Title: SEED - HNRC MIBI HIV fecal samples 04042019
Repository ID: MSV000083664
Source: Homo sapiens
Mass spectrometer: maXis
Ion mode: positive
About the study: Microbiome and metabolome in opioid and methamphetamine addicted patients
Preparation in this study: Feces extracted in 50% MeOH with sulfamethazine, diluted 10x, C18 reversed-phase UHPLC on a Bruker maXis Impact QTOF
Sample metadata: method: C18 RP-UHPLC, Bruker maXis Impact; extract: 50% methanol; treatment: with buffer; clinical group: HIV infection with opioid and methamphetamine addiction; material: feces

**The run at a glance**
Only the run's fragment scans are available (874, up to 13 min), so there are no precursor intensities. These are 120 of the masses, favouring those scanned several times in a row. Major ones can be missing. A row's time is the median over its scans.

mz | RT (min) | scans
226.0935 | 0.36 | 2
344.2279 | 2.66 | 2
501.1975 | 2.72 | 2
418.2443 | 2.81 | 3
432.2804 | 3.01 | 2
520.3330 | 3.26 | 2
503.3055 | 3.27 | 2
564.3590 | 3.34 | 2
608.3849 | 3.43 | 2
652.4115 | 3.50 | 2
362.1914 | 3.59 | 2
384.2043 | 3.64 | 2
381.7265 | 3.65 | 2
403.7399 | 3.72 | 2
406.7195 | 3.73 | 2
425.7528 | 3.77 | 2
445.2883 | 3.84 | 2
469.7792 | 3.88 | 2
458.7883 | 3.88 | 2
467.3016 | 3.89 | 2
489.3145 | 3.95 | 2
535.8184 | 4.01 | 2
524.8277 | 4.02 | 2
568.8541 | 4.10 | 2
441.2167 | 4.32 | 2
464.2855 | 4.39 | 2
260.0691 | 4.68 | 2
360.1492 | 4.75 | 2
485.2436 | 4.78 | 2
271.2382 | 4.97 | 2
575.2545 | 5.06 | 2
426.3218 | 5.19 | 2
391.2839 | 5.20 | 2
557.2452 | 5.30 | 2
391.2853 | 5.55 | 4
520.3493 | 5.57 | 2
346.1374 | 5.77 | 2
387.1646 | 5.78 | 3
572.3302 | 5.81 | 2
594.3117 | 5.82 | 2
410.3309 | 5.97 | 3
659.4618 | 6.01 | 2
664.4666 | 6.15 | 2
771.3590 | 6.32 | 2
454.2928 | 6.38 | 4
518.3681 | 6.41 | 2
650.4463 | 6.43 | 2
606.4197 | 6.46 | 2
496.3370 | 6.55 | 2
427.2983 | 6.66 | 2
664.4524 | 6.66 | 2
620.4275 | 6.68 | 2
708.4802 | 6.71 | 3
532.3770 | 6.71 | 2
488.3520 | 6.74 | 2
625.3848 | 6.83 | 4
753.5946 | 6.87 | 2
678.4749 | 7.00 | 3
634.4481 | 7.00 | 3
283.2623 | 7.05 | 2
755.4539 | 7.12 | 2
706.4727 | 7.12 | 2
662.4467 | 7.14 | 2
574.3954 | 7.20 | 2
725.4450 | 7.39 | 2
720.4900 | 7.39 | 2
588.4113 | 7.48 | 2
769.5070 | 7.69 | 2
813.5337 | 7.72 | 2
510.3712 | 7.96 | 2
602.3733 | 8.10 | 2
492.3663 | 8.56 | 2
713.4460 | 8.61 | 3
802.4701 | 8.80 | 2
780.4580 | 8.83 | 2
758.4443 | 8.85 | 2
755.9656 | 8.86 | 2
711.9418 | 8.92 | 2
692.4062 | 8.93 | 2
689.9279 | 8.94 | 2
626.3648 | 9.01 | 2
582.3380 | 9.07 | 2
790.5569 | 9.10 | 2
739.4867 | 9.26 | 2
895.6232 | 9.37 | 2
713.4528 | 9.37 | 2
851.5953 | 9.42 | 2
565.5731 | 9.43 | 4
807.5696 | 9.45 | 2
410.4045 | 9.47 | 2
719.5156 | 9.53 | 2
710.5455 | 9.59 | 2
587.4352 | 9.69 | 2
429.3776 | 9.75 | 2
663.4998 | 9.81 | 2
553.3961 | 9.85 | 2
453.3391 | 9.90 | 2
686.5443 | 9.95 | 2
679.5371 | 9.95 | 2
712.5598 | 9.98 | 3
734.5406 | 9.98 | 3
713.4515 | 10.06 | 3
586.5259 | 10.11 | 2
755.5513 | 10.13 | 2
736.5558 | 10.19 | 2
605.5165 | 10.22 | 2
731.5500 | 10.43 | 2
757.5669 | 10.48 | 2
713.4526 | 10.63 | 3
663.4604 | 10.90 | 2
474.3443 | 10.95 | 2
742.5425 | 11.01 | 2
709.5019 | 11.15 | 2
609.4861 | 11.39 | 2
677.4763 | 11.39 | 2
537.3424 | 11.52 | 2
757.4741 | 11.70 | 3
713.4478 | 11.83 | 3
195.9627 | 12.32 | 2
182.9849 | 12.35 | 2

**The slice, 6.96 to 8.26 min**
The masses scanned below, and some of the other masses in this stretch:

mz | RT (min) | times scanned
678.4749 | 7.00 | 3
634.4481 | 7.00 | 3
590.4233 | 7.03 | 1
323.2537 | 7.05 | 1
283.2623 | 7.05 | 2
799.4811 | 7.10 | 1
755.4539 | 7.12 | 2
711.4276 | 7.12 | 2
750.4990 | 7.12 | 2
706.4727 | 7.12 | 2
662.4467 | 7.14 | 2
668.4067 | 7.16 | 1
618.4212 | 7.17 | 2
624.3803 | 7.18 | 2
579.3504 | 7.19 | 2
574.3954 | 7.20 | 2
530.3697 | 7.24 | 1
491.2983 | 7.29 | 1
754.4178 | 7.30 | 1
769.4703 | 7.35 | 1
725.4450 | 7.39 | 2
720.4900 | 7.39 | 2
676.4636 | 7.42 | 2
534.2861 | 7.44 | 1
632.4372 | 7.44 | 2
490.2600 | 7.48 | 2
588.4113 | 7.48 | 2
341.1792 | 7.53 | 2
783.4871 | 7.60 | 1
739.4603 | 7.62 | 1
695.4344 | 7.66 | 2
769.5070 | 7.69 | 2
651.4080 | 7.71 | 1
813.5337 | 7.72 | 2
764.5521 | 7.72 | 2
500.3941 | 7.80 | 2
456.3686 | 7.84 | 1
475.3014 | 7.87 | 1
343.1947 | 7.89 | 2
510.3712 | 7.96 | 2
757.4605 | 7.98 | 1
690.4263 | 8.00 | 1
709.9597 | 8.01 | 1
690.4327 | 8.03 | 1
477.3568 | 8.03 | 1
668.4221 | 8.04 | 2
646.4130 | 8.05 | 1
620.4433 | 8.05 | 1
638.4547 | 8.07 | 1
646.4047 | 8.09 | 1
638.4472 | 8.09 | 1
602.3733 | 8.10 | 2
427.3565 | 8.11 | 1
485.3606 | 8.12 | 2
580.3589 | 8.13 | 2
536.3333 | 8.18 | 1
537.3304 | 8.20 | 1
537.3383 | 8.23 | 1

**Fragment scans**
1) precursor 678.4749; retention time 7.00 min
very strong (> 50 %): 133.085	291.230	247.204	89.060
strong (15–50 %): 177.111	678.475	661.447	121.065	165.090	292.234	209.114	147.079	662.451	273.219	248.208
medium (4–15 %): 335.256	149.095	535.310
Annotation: Small ions: 121.065 C8H9O+, 89.060 C4H9O2+. No formula scored well. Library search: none.

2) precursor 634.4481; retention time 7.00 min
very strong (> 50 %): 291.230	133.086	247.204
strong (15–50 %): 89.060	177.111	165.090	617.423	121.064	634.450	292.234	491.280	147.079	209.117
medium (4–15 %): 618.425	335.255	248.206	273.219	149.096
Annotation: Losses from the precursor: NH3 to 617.423. Small ions: 89.060 C4H9O2+. No formula scored well. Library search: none.

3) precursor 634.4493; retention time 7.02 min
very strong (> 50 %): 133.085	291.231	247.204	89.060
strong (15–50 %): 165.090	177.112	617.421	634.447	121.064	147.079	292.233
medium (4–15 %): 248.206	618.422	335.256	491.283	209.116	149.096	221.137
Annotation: Losses from the precursor: NH3 to 617.421. Small ions: 89.060 C4H9O2+. No formula scored well. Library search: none.

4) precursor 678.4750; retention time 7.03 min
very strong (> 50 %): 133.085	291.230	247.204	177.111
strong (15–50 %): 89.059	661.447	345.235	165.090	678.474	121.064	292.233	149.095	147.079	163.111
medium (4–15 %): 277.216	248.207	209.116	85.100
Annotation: Losses from the precursor: NH3 to 661.447. Small ions: 89.059 C4H9O2+. No formula scored well. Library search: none.

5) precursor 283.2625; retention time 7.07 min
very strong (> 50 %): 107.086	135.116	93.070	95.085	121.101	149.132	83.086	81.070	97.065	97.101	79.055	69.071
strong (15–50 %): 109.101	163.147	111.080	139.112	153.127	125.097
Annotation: Assigned product ions: 135.116 C10H15+, 107.086 C8H11+, 95.085 C7H11+, 93.070 C7H9+. Ion C18H35O2+, likely [M+H]+ of C18H34O2; structure open.

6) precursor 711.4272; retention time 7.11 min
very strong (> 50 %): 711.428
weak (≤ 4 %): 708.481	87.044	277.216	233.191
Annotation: Peaks explained: 277.216 C18H29O2+, 233.191 C16H25O+, 87.044 C4H7O2+. Tentative composition C36H64NaO12+.
Ranked candidates for C36H64O12 [M+Na]+: 0.41 CCCCCCCCc1ccc(OCCOCCOCCOCCOCCOCCOCCOCCOCCOCCOC(C)=O)cc1; 0.59 not listed

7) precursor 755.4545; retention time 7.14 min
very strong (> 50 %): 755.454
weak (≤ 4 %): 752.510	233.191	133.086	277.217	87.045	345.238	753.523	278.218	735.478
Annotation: Ion formula C38H68NaO13+; adduct and structure open. This ion alone may not settle the call.

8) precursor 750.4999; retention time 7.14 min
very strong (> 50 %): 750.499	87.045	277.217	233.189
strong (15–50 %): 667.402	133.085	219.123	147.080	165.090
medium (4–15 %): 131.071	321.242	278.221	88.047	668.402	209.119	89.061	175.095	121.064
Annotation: Peaks explained: 277.217 C18H29O2+, 87.045 C4H7O2+. Tentatively CCCCCCCCc1ccc(OCCOCCOCCOCCOCCOCCOCCOCCOCCOCCOCCOC(C)=O)cc1 or a related isomer (C38H68O13, [M+NH4]+).

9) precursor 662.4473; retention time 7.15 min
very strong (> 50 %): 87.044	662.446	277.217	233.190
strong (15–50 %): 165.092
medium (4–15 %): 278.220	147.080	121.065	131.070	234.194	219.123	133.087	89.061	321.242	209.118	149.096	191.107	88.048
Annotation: Assigned ions: 277.217 C18H29O2+, 233.190 C16H25O+, 165.092 C10H13O2+, 87.044 C4H7O2+. Tentatively CCCCCCCCc1ccc(OCCOCCOCCOCCOCCOCCOCCOCCOCCOC(C)=O)cc1 or a related isomer (C34H60O11, [M+NH4]+).
Ranked candidates for C34H60O11 [M+NH4]+: 0.22 CCCCCCCCc1ccc(OCCOCCOCCOCCOCCOCCOCCOCCOCCOC(C)=O)cc1; 0.06 CC(=O)OCCOCCOCCOCCOCCOCCOCCOCCOCCOc1ccc(C(C)(C)CC(C)(C)C)cc1 (in silico); 0.72 not listed

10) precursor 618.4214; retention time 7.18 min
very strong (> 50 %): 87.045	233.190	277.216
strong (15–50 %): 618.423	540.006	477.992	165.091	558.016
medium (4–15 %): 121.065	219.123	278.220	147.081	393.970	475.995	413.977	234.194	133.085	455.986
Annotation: Tentatively CCCCCCCCc1ccc(OCCOCCOCCOCCOCCOCCOCCOCCOC(C)=O)cc1 or a related isomer (C32H56O10, [M+NH4]+).
Ranked candidates for C32H56O10 [M+NH4]+: 0.28 CCCCCCCCc1ccc(OCCOCCOCCOCCOCCOCCOCCOCCOC(C)=O)cc1; 0.11 CC(=O)OCCOCCOCCOCCOCCOCCOCCOCCOc1ccc(C(C)(C)CC(C)(C)C)cc1 (in silico); 0.61 not listed

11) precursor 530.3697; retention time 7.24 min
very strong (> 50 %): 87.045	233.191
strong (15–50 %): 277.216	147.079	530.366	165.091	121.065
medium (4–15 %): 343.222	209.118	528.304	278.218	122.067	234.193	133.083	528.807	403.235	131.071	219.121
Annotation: Fragments: 233.191 C16H25O+, 87.045 C4H7O2+. Ion C28H52NO8+, likely [M+NH4]+ of C28H48O8; structure open.

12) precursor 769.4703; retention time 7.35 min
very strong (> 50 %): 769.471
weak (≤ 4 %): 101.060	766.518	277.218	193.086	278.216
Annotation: Ion C39H70NaO13+, likely [M+Na]+ of C39H70O13; structure open. This ion alone may not settle the call.

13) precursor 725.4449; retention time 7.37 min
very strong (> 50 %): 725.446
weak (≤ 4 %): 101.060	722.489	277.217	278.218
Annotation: Ion C37H66NaO12+, likely [M+Na]+ of C37H66O12; structure open. This ion alone may not settle the call.

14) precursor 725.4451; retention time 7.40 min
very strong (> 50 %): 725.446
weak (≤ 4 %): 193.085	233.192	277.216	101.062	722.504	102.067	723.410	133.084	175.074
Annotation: Ion formula C37H66NaO12+; adduct and structure open. This ion alone may not settle the call.

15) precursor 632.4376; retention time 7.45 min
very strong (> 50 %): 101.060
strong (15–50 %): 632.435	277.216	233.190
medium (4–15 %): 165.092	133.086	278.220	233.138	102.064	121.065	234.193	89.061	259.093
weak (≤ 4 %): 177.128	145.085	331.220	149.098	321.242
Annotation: Fragment formulas: 277.216 C18H29O2+, 233.190 C16H25O+, 233.138 C11H21O5+, 165.092 C10H13O2+, 133.086 C6H13O3+, 101.060 C5H9O2+. Ion C33H62NO10+, likely [M+NH4]+ of C33H58O10; structure open.
Ranked candidates for C33H58O10 [M+NH4]+: 0.08 CCC(=O)OCCOCCOCCOCCOCCOCCOCCOCCOc1ccc(C(C)(C)CC(C)(C)C)cc1 (in silico); 0.03 CCCCCCCCc1ccc(OCCOCCOCCOCCOCCOCCOCCOCCC(=O)OCC)cc1; 0.89 not listed

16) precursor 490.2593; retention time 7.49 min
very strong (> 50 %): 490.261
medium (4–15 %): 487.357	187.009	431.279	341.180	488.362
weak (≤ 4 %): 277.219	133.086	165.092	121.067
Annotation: Tentative composition C25H41NNaO5S+. This ion alone may not settle the call.

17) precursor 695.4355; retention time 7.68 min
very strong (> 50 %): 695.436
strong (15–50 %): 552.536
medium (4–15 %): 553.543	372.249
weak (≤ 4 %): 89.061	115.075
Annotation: Tentative composition C36H64NaO11+. This ion alone may not settle the call.

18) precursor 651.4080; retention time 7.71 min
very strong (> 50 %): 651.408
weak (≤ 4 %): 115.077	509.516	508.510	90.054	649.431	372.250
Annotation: Ion formula C34H60NaO10+; adduct and structure open. This ion alone may not settle the call.

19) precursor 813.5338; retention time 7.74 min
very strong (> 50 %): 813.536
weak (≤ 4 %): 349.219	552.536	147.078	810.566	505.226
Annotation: Tentative composition C42H78NaO13+. This ion alone may not settle the call.

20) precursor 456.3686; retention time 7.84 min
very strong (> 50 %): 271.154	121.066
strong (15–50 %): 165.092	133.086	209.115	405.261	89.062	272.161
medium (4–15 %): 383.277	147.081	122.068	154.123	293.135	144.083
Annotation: Ion C26H50NO5+, likely [M+NH4]+ of C26H46O5; structure open. This scan alone may not settle the call.
Ranked candidates for C26H46O5 [M+NH4]+: 0.41 2-[2-[2-(2-dodecoxyethoxy)ethoxy]ethoxy]ethoxybenzene, CCCCCCCCCCCCOCCOCCOCCOCCOc1ccccc1; 0.59 not listed

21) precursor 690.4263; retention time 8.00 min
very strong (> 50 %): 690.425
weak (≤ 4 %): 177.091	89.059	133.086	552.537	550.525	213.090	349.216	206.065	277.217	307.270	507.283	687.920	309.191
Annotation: Small ions: 133.086 C6H13O3+, 89.059 C4H9O2+. No formula scored well. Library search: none.

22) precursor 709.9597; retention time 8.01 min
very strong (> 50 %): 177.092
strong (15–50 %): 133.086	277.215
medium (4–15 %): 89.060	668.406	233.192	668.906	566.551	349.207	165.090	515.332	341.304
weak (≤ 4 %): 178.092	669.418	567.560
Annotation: Small ions: 133.086 C6H13O3+, 89.060 C4H9O2+. No formula scored well. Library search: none.

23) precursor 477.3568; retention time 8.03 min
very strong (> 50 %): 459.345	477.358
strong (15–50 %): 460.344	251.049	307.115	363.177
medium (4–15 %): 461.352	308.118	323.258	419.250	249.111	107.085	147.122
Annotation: Candidate ion formulas, none certain: C27H50NaO5+ 0.09. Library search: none.

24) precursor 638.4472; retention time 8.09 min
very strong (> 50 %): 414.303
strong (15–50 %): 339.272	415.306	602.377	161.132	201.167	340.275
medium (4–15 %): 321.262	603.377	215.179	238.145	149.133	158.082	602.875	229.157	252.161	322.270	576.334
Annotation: Small ions: 161.132 C12H17+, 149.133 C11H17+. No formula scored well. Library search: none.

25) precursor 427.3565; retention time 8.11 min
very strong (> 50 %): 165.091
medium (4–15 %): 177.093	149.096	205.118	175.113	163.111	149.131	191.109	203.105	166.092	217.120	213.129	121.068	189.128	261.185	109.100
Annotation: Ion C29H47O2+, likely [M+H]+ of C29H46O2; structure open. This scan alone may not settle the call.

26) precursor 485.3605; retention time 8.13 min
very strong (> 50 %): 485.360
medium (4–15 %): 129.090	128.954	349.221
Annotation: Ion formula C29H50NaO4+; adduct and structure open. This ion alone may not settle the call.

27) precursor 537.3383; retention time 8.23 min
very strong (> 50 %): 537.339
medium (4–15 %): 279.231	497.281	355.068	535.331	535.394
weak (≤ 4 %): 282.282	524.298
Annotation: Reads as siloxane background ion. This scan alone may not settle the call.

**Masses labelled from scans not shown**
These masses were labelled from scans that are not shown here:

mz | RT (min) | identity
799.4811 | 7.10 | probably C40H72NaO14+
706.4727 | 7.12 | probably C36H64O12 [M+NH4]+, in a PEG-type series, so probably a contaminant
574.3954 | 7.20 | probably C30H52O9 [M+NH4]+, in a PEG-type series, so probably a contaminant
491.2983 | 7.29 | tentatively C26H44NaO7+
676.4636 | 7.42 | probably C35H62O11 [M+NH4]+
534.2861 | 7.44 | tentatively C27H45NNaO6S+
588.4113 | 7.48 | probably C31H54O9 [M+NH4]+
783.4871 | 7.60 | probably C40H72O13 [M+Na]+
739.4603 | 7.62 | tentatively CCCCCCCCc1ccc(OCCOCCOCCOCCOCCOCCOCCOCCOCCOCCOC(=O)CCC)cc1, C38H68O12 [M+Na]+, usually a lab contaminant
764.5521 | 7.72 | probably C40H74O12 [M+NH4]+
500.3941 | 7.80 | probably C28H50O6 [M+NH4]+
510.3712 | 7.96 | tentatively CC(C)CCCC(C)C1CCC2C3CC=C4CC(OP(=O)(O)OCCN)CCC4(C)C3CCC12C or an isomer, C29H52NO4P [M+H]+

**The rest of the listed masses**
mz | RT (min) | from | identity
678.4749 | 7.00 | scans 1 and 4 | no label
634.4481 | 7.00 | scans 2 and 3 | no label
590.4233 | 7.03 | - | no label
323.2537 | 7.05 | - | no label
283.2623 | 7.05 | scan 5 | probably C18H34O2 [M+H]+
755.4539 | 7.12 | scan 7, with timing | probably [M+Na]+ of the molecule that gives 750.4990 (C38H68O13), usually a lab contaminant
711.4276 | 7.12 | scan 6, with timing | probably [M+Na]+ of the molecule that gives 706.4727 (C36H64O12), in a PEG-type series, so probably a contaminant
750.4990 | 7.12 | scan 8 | tentatively CCCCCCCCc1ccc(OCCOCCOCCOCCOCCOCCOCCOCCOCCOCCOCCOC(C)=O)cc1 or an isomer, C38H68O13 [M+NH4]+, usually a lab contaminant
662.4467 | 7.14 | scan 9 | tentatively CCCCCCCCc1ccc(OCCOCCOCCOCCOCCOCCOCCOCCOCCOC(C)=O)cc1 or an isomer, C34H60O11 [M+NH4]+, usually a lab contaminant
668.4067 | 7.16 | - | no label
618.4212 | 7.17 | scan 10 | tentatively CCCCCCCCc1ccc(OCCOCCOCCOCCOCCOCCOCCOCCOC(C)=O)cc1 or an isomer, C32H56O10 [M+NH4]+, usually a lab contaminant
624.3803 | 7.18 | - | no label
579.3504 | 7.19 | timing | probably [M+Na]+ of the molecule that gives 574.3954 (C30H52O9), in a PEG-type series, so probably a contaminant
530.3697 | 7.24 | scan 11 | probably C28H48O8 [M+NH4]+, in a PEG-type series, so probably a contaminant
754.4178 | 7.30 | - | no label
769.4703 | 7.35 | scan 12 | probably C39H70O13 [M+Na]+
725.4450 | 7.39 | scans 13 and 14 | probably C37H66O12 [M+Na]+
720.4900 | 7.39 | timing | probably [M+NH4]+ of the molecule that gives 725.4450 (C37H66O12)
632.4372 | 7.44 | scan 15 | probably C33H58O10 [M+NH4]+
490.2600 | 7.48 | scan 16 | tentatively C25H41NNaO5S+
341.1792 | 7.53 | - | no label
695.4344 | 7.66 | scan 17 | tentatively C36H64NaO11+
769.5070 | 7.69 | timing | probably [M+Na]+ of the molecule that gives 764.5521 (C40H74O12)
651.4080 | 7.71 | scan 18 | probably C34H60NaO10+
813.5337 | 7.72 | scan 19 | tentatively C42H78NaO13+
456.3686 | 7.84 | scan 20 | probably C26H46O5 [M+NH4]+
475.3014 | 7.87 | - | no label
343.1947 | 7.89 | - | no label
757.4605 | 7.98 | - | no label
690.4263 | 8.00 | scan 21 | no label
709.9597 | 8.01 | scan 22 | no label
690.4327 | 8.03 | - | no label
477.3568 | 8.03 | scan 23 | no label
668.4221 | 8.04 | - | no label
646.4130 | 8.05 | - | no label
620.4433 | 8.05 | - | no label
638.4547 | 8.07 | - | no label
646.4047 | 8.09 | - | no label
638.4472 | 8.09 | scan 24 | no label
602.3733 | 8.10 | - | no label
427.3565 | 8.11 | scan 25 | probably C29H46O2 [M+H]+
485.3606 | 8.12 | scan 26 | probably C29H50NaO4+
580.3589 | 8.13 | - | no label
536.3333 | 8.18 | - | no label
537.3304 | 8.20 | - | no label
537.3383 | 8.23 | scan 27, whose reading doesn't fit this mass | no label

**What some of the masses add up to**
- At 7.12 min, 2 masses probably come from one molecule, tentatively CCCCCCCCc1ccc(OCCOCCOCCOCCOCCOCCOCCOCCOCCOCCOCCOC(C)=O)cc1 or an isomer (C38H68O13), usually a lab contaminant: 750.4990 [M+NH4]+ and 755.4539 [M+Na]+.
- At 7.12 min, 2 masses probably come from one molecule, C36H64O12, in a PEG-type series, so probably a contaminant: 706.4727 [M+NH4]+ and 711.4276 [M+Na]+.
- At 7.20 min, 2 masses probably come from one molecule, C30H52O9, in a PEG-type series, so probably a contaminant: 574.3954 [M+NH4]+ and 579.3504 [M+Na]+.
- At 7.39 min, 2 masses probably come from one molecule, C37H66O12: 725.4450 [M+Na]+ and 720.4900 [M+NH4]+.
- At 7.72 min, 2 masses probably come from one molecule, C40H74O12: 764.5521 [M+NH4]+ and 769.5070 [M+Na]+.